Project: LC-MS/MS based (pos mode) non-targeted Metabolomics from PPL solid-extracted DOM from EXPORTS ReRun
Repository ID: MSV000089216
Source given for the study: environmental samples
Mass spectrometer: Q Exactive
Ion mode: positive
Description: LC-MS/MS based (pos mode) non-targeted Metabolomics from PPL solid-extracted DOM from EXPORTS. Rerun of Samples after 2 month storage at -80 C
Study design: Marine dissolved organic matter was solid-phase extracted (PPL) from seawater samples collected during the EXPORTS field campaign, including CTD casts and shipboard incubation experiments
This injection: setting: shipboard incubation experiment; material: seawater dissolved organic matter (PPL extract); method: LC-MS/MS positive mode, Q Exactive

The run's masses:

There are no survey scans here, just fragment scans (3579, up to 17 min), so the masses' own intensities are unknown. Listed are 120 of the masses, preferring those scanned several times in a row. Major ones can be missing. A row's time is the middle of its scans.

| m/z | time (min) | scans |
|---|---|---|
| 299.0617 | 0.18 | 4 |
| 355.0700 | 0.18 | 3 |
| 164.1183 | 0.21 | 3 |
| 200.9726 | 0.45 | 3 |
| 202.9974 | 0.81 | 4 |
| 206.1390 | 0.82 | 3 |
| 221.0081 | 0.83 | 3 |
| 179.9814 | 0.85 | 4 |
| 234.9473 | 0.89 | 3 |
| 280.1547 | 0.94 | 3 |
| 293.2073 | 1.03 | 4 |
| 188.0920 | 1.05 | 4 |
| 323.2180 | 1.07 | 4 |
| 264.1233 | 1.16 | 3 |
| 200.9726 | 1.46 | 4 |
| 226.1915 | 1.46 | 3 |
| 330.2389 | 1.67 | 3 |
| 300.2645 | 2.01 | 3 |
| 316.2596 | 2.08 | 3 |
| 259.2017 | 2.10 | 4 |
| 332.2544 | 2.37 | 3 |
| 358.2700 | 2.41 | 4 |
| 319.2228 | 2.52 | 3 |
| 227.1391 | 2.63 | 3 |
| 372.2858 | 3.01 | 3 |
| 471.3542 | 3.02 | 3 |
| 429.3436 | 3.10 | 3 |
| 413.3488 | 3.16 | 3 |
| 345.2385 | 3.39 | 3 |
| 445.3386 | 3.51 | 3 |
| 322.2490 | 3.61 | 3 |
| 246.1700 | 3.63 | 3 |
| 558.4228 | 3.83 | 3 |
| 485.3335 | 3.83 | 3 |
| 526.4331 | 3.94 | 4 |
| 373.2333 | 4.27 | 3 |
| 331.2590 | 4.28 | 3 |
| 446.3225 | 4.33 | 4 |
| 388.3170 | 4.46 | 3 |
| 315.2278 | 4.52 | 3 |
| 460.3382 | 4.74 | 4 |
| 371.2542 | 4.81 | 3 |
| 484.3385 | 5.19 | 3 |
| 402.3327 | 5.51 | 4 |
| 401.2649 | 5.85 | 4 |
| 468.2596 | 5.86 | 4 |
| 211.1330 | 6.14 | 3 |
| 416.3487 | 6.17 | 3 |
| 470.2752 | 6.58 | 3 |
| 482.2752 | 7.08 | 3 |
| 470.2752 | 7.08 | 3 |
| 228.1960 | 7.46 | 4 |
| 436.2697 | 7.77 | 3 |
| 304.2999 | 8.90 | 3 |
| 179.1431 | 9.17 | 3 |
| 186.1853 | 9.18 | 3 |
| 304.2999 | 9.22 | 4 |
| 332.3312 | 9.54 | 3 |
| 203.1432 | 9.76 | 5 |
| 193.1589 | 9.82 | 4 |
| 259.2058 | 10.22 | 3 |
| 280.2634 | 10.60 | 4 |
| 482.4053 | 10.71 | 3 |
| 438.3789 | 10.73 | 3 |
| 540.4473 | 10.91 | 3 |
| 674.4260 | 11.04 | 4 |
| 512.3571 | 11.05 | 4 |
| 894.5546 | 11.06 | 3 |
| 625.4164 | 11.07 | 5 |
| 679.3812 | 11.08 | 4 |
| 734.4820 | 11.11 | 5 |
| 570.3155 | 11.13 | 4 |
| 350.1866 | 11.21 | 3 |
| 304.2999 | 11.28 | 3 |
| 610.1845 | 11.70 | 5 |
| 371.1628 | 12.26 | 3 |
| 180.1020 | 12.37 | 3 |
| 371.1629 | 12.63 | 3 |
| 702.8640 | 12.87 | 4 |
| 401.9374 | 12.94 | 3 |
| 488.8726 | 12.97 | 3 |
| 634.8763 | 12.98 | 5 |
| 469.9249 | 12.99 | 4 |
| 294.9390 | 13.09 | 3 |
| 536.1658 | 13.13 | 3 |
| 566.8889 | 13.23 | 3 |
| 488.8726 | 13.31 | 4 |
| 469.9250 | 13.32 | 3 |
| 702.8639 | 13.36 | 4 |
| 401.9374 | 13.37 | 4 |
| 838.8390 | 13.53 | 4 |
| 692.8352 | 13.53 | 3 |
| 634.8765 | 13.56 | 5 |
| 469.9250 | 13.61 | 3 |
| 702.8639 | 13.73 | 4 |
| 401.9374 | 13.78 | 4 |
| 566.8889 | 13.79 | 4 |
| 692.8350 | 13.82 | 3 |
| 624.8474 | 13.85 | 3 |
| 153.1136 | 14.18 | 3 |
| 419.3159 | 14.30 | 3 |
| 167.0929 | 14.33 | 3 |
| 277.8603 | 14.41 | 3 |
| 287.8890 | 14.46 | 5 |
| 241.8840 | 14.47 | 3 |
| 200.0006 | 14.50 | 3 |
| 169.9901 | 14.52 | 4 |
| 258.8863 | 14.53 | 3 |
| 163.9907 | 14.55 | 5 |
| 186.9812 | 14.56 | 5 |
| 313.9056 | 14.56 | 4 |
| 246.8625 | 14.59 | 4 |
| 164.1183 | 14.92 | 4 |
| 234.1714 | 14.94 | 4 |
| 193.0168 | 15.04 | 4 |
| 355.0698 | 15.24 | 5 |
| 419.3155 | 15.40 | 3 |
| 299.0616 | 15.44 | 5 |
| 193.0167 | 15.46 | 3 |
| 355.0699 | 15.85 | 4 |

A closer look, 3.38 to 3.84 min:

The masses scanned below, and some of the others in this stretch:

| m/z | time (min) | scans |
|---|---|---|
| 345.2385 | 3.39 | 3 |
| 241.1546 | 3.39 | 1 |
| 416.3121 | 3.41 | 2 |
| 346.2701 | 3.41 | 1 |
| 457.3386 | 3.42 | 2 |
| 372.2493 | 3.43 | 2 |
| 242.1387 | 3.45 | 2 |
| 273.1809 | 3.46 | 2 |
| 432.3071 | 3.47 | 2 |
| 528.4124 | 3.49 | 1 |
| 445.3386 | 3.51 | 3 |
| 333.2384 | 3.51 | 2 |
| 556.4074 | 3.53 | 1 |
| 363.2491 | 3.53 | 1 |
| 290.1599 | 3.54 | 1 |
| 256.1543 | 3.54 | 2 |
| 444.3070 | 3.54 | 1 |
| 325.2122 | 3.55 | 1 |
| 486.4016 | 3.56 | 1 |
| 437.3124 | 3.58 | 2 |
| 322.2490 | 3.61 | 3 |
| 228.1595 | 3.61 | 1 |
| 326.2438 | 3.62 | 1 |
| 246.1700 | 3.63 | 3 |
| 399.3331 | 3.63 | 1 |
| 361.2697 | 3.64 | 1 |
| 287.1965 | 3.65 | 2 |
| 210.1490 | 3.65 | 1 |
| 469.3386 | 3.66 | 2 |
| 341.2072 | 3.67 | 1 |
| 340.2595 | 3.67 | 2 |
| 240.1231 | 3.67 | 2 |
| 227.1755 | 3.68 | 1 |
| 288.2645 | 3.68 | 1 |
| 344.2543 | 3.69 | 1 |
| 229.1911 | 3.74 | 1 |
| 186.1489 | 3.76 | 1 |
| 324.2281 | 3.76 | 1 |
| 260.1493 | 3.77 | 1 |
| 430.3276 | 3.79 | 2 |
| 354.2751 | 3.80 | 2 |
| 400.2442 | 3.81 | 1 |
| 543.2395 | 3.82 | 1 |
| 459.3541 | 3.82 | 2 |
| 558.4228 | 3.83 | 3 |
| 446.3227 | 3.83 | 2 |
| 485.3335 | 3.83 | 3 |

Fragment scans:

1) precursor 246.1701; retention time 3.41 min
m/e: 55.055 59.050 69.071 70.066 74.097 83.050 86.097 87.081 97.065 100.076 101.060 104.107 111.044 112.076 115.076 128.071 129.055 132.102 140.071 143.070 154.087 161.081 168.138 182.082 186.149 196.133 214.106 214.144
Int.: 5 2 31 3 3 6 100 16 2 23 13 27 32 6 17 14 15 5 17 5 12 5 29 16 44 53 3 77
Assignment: Composition C12H24NO4+; not identified further. (p = 1.00).
Assigned peaks:
55.055 C4H7+ (C8H17NO4 lost)
69.071 C5H9+ (C7H15NO4 lost)
83.050 C5H7O+ (C7H17NO3 lost)
86.097 C5H12N+ (C7H12O4 lost)
87.081 C5H11O+ (C7H13NO3 lost)
100.076 C5H10NO+ (C7H14O3 lost)
101.060 C5H9O2+ (C7H15NO2 lost)
104.107 C5H14NO+ (C7H10O3 lost)
111.044 C6H7O2+
112.076 C6H10NO+ (C6H14O3 lost)
115.076 C6H11O2+ (C6H13NO2 lost)
128.071 C6H10NO2+ (C6H14O2 lost)
129.055 C6H9O3+ (C6H15NO lost)
132.102 C6H14NO2+ (C6H10O2 lost)
143.070 C7H11O3+ (C5H13NO lost)
161.081 C7H13O4+ (C5H11N lost)
168.138 C10H18NO+ (C2H6O3 lost)
186.149 C10H20NO2+ (C2H4O2 lost)
196.133 C11H18NO2+
214.144 C11H20NO3+ (CH4O lost)

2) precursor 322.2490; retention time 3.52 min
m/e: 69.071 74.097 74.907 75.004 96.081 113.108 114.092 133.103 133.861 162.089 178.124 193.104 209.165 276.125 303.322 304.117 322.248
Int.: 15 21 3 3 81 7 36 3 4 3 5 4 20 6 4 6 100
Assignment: Composition C18H32N3O2+; not identified further. (p = 0.96).
Structure candidates for C18H33N3O3 [M+H-H2O]+, most likely first:
O=C1CCCCCNC(=O)CCCCCNC(=O)CCCCCN1: 0.13
not listed: 0.87
Assigned peaks:
69.071 C5H9+
74.097 C4H12N+
96.081 C6H10N+
113.108 C6H13N2+
114.092 C6H12NO+
178.124 C11H16NO+ (C7H16N2O lost)
209.165 C12H21N2O+ (C6H11NO lost)
322.248 C18H32N3O2+ (precursor)

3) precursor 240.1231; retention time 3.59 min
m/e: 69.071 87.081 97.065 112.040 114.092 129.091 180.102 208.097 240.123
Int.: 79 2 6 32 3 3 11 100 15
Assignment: Composition C12H18NO4+; not identified further. (p = 0.99).
Assigned peaks:
69.071 C5H9+ (C7H9NO4 lost)
97.065 C6H9O+ (C6H9NO3 lost)
112.040 C5H6NO2+ (C7H12O2 lost)
180.102 C10H14NO2+ (C2H4O2 lost)
208.097 C11H14NO3+ (CH4O lost)
240.123 C12H18NO4+ (precursor)

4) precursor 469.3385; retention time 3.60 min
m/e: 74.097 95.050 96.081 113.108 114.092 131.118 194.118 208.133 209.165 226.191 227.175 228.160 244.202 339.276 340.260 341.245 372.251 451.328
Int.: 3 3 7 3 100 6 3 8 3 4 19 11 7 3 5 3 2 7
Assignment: Likely formula C24H44N4O5 ([M+H]+, ion C24H45N4O5+). (p = 0.94). Class: Fatty Acyls.
Structure candidates for C24H44N4O5 [M+H]+, most likely first:
CC(=O)CCCC(=O)NCCCCCC(=O)NCCCCCC(=O)NCCCCCC(N)=O (in silico): 0.12
not listed: 0.88
Assigned peaks:
96.081 C6H10N+
114.092 C6H12NO+
131.118 C6H15N2O+
208.133 C12H18NO2+
226.191 C12H24N3O+
227.175 C12H23N2O2+
228.160 C12H22NO3+
244.202 C12H26N3O2+
340.260 C18H34N3O3+ (C6H11NO2 lost)
451.328 C24H43N4O4+ (H2O lost)

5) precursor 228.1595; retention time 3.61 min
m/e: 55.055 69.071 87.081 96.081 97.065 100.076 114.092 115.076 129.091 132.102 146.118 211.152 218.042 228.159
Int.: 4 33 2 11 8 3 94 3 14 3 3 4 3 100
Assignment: Composition C12H22NO3+; not identified further. (p = 1.00).
Assigned peaks:
69.071 C5H9+ (C7H13NO3 lost)
96.081 C6H10N+ (C6H12O3 lost)
97.065 C6H9O+ (C6H13NO2 lost)
114.092 C6H12NO+ (C6H10O2 lost)
129.091 C7H13O2+ (C5H9NO lost)
228.159 C12H22NO3+ (precursor)

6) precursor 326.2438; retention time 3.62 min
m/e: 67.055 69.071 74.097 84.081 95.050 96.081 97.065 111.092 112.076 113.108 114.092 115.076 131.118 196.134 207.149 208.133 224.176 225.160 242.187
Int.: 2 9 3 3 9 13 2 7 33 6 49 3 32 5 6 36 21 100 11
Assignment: Tentative composition C17H32N3O3+. (p = 0.79).
Assigned peaks:
69.071 C5H9+
95.050 C6H7O+
96.081 C6H10N+
111.092 C6H11N2+
112.076 C6H10NO+
113.108 C6H13N2+
114.092 C6H12NO+
131.118 C6H15N2O+ (C11H17NO2 lost)
196.134 C11H18NO2+ (C6H14N2O lost)
207.149 C12H19N2O+ (C5H13NO2 lost)
208.133 C12H18NO2+ (C5H14N2O lost)
224.176 C12H22N3O+ (C5H10O2 lost)
225.160 C12H21N2O2+ (C5H11NO lost)
242.187 C12H24N3O2+ (C5H8O lost)

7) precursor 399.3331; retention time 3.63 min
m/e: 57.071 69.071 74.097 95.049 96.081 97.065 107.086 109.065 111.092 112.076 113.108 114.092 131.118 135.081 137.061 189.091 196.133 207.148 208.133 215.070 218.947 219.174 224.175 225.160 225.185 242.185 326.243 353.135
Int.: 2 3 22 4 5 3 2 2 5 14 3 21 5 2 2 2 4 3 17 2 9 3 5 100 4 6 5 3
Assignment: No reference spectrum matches. Candidate ion formulas, none certain: C21H43N4O3+ 0.17. Fragments with one fitting formula: 114.092 C6H12NO+, 112.076 C6H10NO+, 111.092 C6H11N2+, 74.097 C4H12N+.

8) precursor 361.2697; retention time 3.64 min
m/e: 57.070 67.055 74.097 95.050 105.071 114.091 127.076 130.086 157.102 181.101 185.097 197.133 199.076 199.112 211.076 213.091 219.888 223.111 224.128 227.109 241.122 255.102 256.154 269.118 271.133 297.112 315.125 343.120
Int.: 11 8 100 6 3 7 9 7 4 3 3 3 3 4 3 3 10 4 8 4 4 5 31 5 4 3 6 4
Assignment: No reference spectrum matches. No confident formula. Fragments with one fitting formula: 130.086 C6H12NO2+, 127.076 C7H11O2+, 114.091 C6H12NO+, 95.050 C6H7O+, 74.097 C4H12N+, 57.070 C4H9+.

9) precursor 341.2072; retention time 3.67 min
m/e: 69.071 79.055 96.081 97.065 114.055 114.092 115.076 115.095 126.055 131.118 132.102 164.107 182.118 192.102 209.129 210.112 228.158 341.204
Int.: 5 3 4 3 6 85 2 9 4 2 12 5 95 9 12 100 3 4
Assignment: Likely formula C17H28N2O5 ([M+H]+, ion C17H29N2O5+). (p = 0.91).
Assigned peaks:
69.071 C5H9+
96.081 C6H10N+
114.055 C5H8NO2+
114.092 C6H12NO+
132.102 C6H14NO2+
164.107 C10H14NO+ (C7H15NO4 lost)
182.118 C10H16NO2+ (C7H13NO3 lost)
192.102 C11H14NO2+ (C6H15NO3 lost)
209.129 C11H17N2O2+ (C6H12O3 lost)
210.112 C11H16NO3+ (C6H13NO2 lost)
341.204 C17H29N2O5+ (precursor)

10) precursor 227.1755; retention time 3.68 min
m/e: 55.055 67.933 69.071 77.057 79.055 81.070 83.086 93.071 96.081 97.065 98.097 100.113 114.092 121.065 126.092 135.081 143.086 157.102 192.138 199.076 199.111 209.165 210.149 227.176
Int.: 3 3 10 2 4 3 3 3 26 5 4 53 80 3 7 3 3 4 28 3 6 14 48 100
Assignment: Composition C12H23N2O2+; not identified further. Possibly formed in the source. (p = 1.00).
Assigned peaks:
55.055 C4H7+ (C8H16N2O2 lost)
69.071 C5H9+ (C7H14N2O2 lost)
79.055 C6H7+ (C6H16N2O2 lost)
81.070 C6H9+ (C6H14N2O2 lost)
96.081 C6H10N+ (C6H13NO2 lost)
97.065 C6H9O+ (C6H14N2O lost)
98.097 C6H12N+ (C6H11NO2 lost)
100.113 C6H14N+ (C6H9NO2 lost)
114.092 C6H12NO+ (C6H11NO lost)
126.092 C7H12NO+ (C5H11NO lost)
135.081 C9H11O+
192.138 C12H18NO+ (H2O + NH3 lost)
209.165 C12H21N2O+ (H2O lost)
210.149 C12H20NO2+ (NH3 lost)
227.176 C12H23N2O2+ (precursor)

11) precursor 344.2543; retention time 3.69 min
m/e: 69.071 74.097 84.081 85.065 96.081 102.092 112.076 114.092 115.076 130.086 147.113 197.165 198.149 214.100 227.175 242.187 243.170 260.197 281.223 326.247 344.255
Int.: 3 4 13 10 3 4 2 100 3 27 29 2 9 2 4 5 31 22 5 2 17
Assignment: Likely formula C17H33N3O4 ([M+H]+, ion C17H34N3O4+). (p = 0.98).
Assigned peaks:
84.081 C5H10N+
85.065 C5H9O+
102.092 C5H12NO+
114.092 C6H12NO+
130.086 C6H12NO2+
147.113 C6H15N2O2+ (C11H19NO2 lost)
198.149 C11H20NO2+ (C6H14N2O2 lost)
242.187 C12H24N3O2+ (C5H10O2 lost)
243.170 C12H23N2O3+ (C5H11NO lost)
260.197 C12H26N3O3+ (C5H8O lost)
281.223 C16H29N2O2+ (CH5NO2 lost)
344.255 C17H34N3O4+ (precursor)

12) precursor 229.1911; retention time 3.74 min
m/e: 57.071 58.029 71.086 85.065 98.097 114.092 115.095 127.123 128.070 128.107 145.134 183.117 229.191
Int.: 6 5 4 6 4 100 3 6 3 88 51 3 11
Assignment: Likely formula C12H24N2O2 ([M+H]+, ion C12H25N2O2+). (p = 0.99).
Assigned peaks:
57.071 C4H9+ (C8H16N2O2 lost)
58.029 C2H4NO+ (C10H21NO lost)
71.086 C5H11+ (C7H14N2O2 lost)
85.065 C5H9O+ (C7H16N2O lost)
114.092 C6H12NO+ (C6H13NO lost)
127.123 C7H15N2+ (C5H10O2 lost)
128.107 C7H14NO+ (C5H11NO lost)
145.134 C7H17N2O+ (C5H8O lost)
229.191 C12H25N2O2+ (precursor)

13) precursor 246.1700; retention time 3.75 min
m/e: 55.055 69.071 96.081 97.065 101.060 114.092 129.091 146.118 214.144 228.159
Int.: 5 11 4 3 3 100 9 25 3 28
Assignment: Composition C12H24NO4+; not identified further. (p = 1.00).
Assigned peaks:
55.055 C4H7+ (C8H17NO4 lost)
69.071 C5H9+ (C7H15NO4 lost)
96.081 C6H10N+ (C6H14O4 lost)
114.092 C6H12NO+ (C6H12O3 lost)
129.091 C7H13O2+ (C5H11NO2 lost)
146.118 C7H16NO2+ (C5H8O2 lost)
228.159 C12H22NO3+ (H2O lost)

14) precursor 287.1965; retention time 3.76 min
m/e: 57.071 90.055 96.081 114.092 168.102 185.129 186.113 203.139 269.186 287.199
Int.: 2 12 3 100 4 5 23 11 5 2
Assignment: Level 3: related to the [M+H]+ ion of a known compound, CCCCC(=O)NCCCCCC(=O)O, with +C3H5NO (+71.0371 Da). Likely C14H26N2O4, observed as [M+H]+. The link is tentative.
Assigned peaks:
57.071 C4H9+
96.081 C6H10N+ (C8H17NO4 lost)
114.092 C6H12NO+ (C8H15NO3 lost)
168.102 C9H14NO2+ (C5H13NO2 lost)
185.129 C9H17N2O2+ (C5H10O2 lost)
203.139 C9H19N2O3+ (C5H8O lost)
287.199 C14H27N2O4+ (precursor)

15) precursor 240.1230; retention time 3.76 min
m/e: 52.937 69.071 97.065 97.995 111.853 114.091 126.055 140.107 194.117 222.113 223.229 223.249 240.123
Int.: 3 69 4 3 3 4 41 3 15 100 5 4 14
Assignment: Likely formula C12H17NO4 ([M+H]+, ion C12H18NO4+). (p = 0.85).
Assigned peaks:
69.071 C5H9+ (C7H9NO4 lost)
97.065 C6H9O+ (C6H9NO3 lost)
114.091 C6H12NO+ (C6H6O3 lost)
126.055 C6H8NO2+ (C6H10O2 lost)
194.117 C11H16NO2+ (CH2O2 lost)
222.113 C12H16NO3+ (H2O lost)
240.123 C12H18NO4+ (precursor)

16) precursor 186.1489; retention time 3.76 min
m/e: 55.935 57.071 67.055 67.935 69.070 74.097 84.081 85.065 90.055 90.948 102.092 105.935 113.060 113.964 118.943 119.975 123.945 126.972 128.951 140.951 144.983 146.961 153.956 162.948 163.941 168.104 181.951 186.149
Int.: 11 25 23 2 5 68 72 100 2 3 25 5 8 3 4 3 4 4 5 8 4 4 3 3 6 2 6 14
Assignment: Composition C10H20NO2+; not identified further. (p = 1.00).
Assigned peaks:
57.071 C4H9+ (C6H11NO2 lost)
67.055 C5H7+ (C5H13NO2 lost)
69.070 C5H9+ (C5H11NO2 lost)
74.097 C4H12N+ (C6H8O2 lost)
84.081 C5H10N+ (C5H10O2 lost)
85.065 C5H9O+ (C5H11NO lost)
102.092 C5H12NO+ (C5H8O lost)
113.060 C6H9O2+ (C4H11N lost)
186.149 C10H20NO2+ (precursor)

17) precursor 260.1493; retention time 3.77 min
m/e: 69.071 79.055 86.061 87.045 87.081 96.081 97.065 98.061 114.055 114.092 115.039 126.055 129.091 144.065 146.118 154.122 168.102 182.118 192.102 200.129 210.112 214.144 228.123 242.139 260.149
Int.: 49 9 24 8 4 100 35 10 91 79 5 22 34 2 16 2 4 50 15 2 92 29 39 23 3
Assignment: Likely formula C12H21NO5 ([M+H]+, ion C12H22NO5+). (p = 1.00). Class: Fatty Acyls.
Structure candidates for C12H21NO5 [M+H]+, most likely first:
COC(=O)CCCCCNC(=O)CCCC(=O)O (in silico): 0.15
6-(5-carboxypentylamino)-6-oxohexanoic acid, O=C(O)CCCCCNC(=O)CCCCC(=O)O: 0.05
not listed: 0.80
Assigned peaks:
69.071 C5H9+ (C7H13NO5 lost)
79.055 C6H7+ (C6H15NO5 lost)
86.061 C4H8NO+ (C8H14O4 lost)
87.045 C4H7O2+ (C8H15NO3 lost)
96.081 C6H10N+ (C6H12O5 lost)
97.065 C6H9O+ (C6H13NO4 lost)
98.061 C5H8NO+ (C7H14O4 lost)
114.055 C5H8NO2+ (C7H14O3 lost)
114.092 C6H12NO+ (C6H10O4 lost)
115.039 C5H7O3+ (C7H15NO2 lost)
126.055 C6H8NO2+ (C6H14O3 lost)
129.091 C7H13O2+ (C5H9NO3 lost)
146.118 C7H16NO2+ (C5H6O3 lost)
168.102 C9H14NO2+ (C3H8O3 lost)
182.118 C10H16NO2+ (C2H6O3 lost)
192.102 C11H14NO2+
210.112 C11H16NO3+
214.144 C11H20NO3+ (CH2O2 lost)
228.123 C11H18NO4+ (CH4O lost)
242.139 C12H20NO4+ (H2O lost)
260.149 C12H22NO5+ (precursor)

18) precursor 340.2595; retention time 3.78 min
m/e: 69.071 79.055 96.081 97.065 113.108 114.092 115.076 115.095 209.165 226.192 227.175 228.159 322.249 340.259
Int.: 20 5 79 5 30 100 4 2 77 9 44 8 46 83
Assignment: Composition C18H34N3O3+; not identified further. (p = 0.99). Class: Lactams.
Assigned peaks:
69.071 C5H9+
79.055 C6H7+
96.081 C6H10N+
97.065 C6H9O+
113.108 C6H13N2+
114.092 C6H12NO+
209.165 C12H21N2O+ (C6H13NO2 lost)
226.192 C12H24N3O+ (C6H10O2 lost)
227.175 C12H23N2O2+ (C6H11NO lost)
228.159 C12H22NO3+ (C6H12N2 lost)
322.249 C18H32N3O2+ (H2O lost)
340.259 C18H34N3O3+ (precursor)

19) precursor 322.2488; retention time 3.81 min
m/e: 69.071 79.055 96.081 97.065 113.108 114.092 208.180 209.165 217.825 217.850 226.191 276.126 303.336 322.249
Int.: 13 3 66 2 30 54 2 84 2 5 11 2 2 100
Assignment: Tentative composition C18H32N3O2+. (p = 0.83).
Assigned peaks:
69.071 C5H9+
96.081 C6H10N+
113.108 C6H13N2+
114.092 C6H12NO+
209.165 C12H21N2O+ (C6H11NO lost)
322.249 C18H32N3O2+ (precursor)

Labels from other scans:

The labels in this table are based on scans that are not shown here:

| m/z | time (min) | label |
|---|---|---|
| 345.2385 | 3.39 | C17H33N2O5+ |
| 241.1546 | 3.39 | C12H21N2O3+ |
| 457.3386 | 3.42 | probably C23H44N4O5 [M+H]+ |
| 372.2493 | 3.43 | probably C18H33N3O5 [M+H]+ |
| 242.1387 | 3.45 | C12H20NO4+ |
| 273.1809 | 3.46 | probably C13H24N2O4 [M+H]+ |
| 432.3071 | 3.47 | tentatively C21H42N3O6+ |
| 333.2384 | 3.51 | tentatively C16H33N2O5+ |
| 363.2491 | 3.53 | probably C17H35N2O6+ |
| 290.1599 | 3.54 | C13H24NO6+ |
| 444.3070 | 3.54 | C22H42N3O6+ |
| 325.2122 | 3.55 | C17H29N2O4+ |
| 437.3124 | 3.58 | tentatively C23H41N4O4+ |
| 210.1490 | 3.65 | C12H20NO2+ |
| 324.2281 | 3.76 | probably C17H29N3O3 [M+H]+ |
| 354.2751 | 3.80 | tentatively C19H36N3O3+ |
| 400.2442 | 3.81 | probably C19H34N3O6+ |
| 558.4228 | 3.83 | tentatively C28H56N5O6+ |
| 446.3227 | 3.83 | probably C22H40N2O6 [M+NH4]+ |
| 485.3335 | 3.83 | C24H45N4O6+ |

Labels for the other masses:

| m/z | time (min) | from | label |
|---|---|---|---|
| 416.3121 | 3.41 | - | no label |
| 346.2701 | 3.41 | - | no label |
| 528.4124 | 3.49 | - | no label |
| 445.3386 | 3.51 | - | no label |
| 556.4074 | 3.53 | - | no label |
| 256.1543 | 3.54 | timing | probably [M+H-NH3]+ of the molecule that gives 273.1809 (C13H24N2O4) |
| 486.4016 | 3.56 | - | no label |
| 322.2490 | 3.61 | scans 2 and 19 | C18H32N3O2+ |
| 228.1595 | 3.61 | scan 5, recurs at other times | C12H22NO3+ (perhaps background, or a peak's tail) |
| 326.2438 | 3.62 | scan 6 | tentatively C17H32N3O3+ |
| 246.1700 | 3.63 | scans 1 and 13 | C12H24NO4+ |
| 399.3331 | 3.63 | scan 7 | no label |
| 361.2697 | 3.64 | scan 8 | no label |
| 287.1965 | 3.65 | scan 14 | probably C14H26N2O4 [M+H]+ |
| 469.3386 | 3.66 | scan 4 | probably C24H44N4O5 [M+H]+ |
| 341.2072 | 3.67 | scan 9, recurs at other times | probably C17H28N2O5 [M+H]+ (perhaps background, or a peak's tail) |
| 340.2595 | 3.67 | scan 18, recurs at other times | C18H34N3O3+ (perhaps background, or a peak's tail) |
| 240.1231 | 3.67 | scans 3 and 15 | probably C12H17NO4 [M+H]+ |
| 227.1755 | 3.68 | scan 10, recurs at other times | C12H23N2O2+ (perhaps background, or a peak's tail) |
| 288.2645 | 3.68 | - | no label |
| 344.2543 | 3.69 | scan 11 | probably C17H33N3O4 [M+H]+ |
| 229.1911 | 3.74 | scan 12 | probably C12H24N2O2 [M+H]+ |
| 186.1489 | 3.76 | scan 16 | C10H20NO2+ |
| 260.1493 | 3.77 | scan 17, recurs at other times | probably C12H21NO5 [M+H]+ (perhaps background, or a peak's tail) |
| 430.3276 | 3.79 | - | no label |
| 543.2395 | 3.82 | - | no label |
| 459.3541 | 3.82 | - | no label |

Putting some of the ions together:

- At 3.46 min, 2 masses probably come from one molecule, C13H24N2O4: 273.1809 [M+H]+ and 256.1543 [M+H-NH3]+.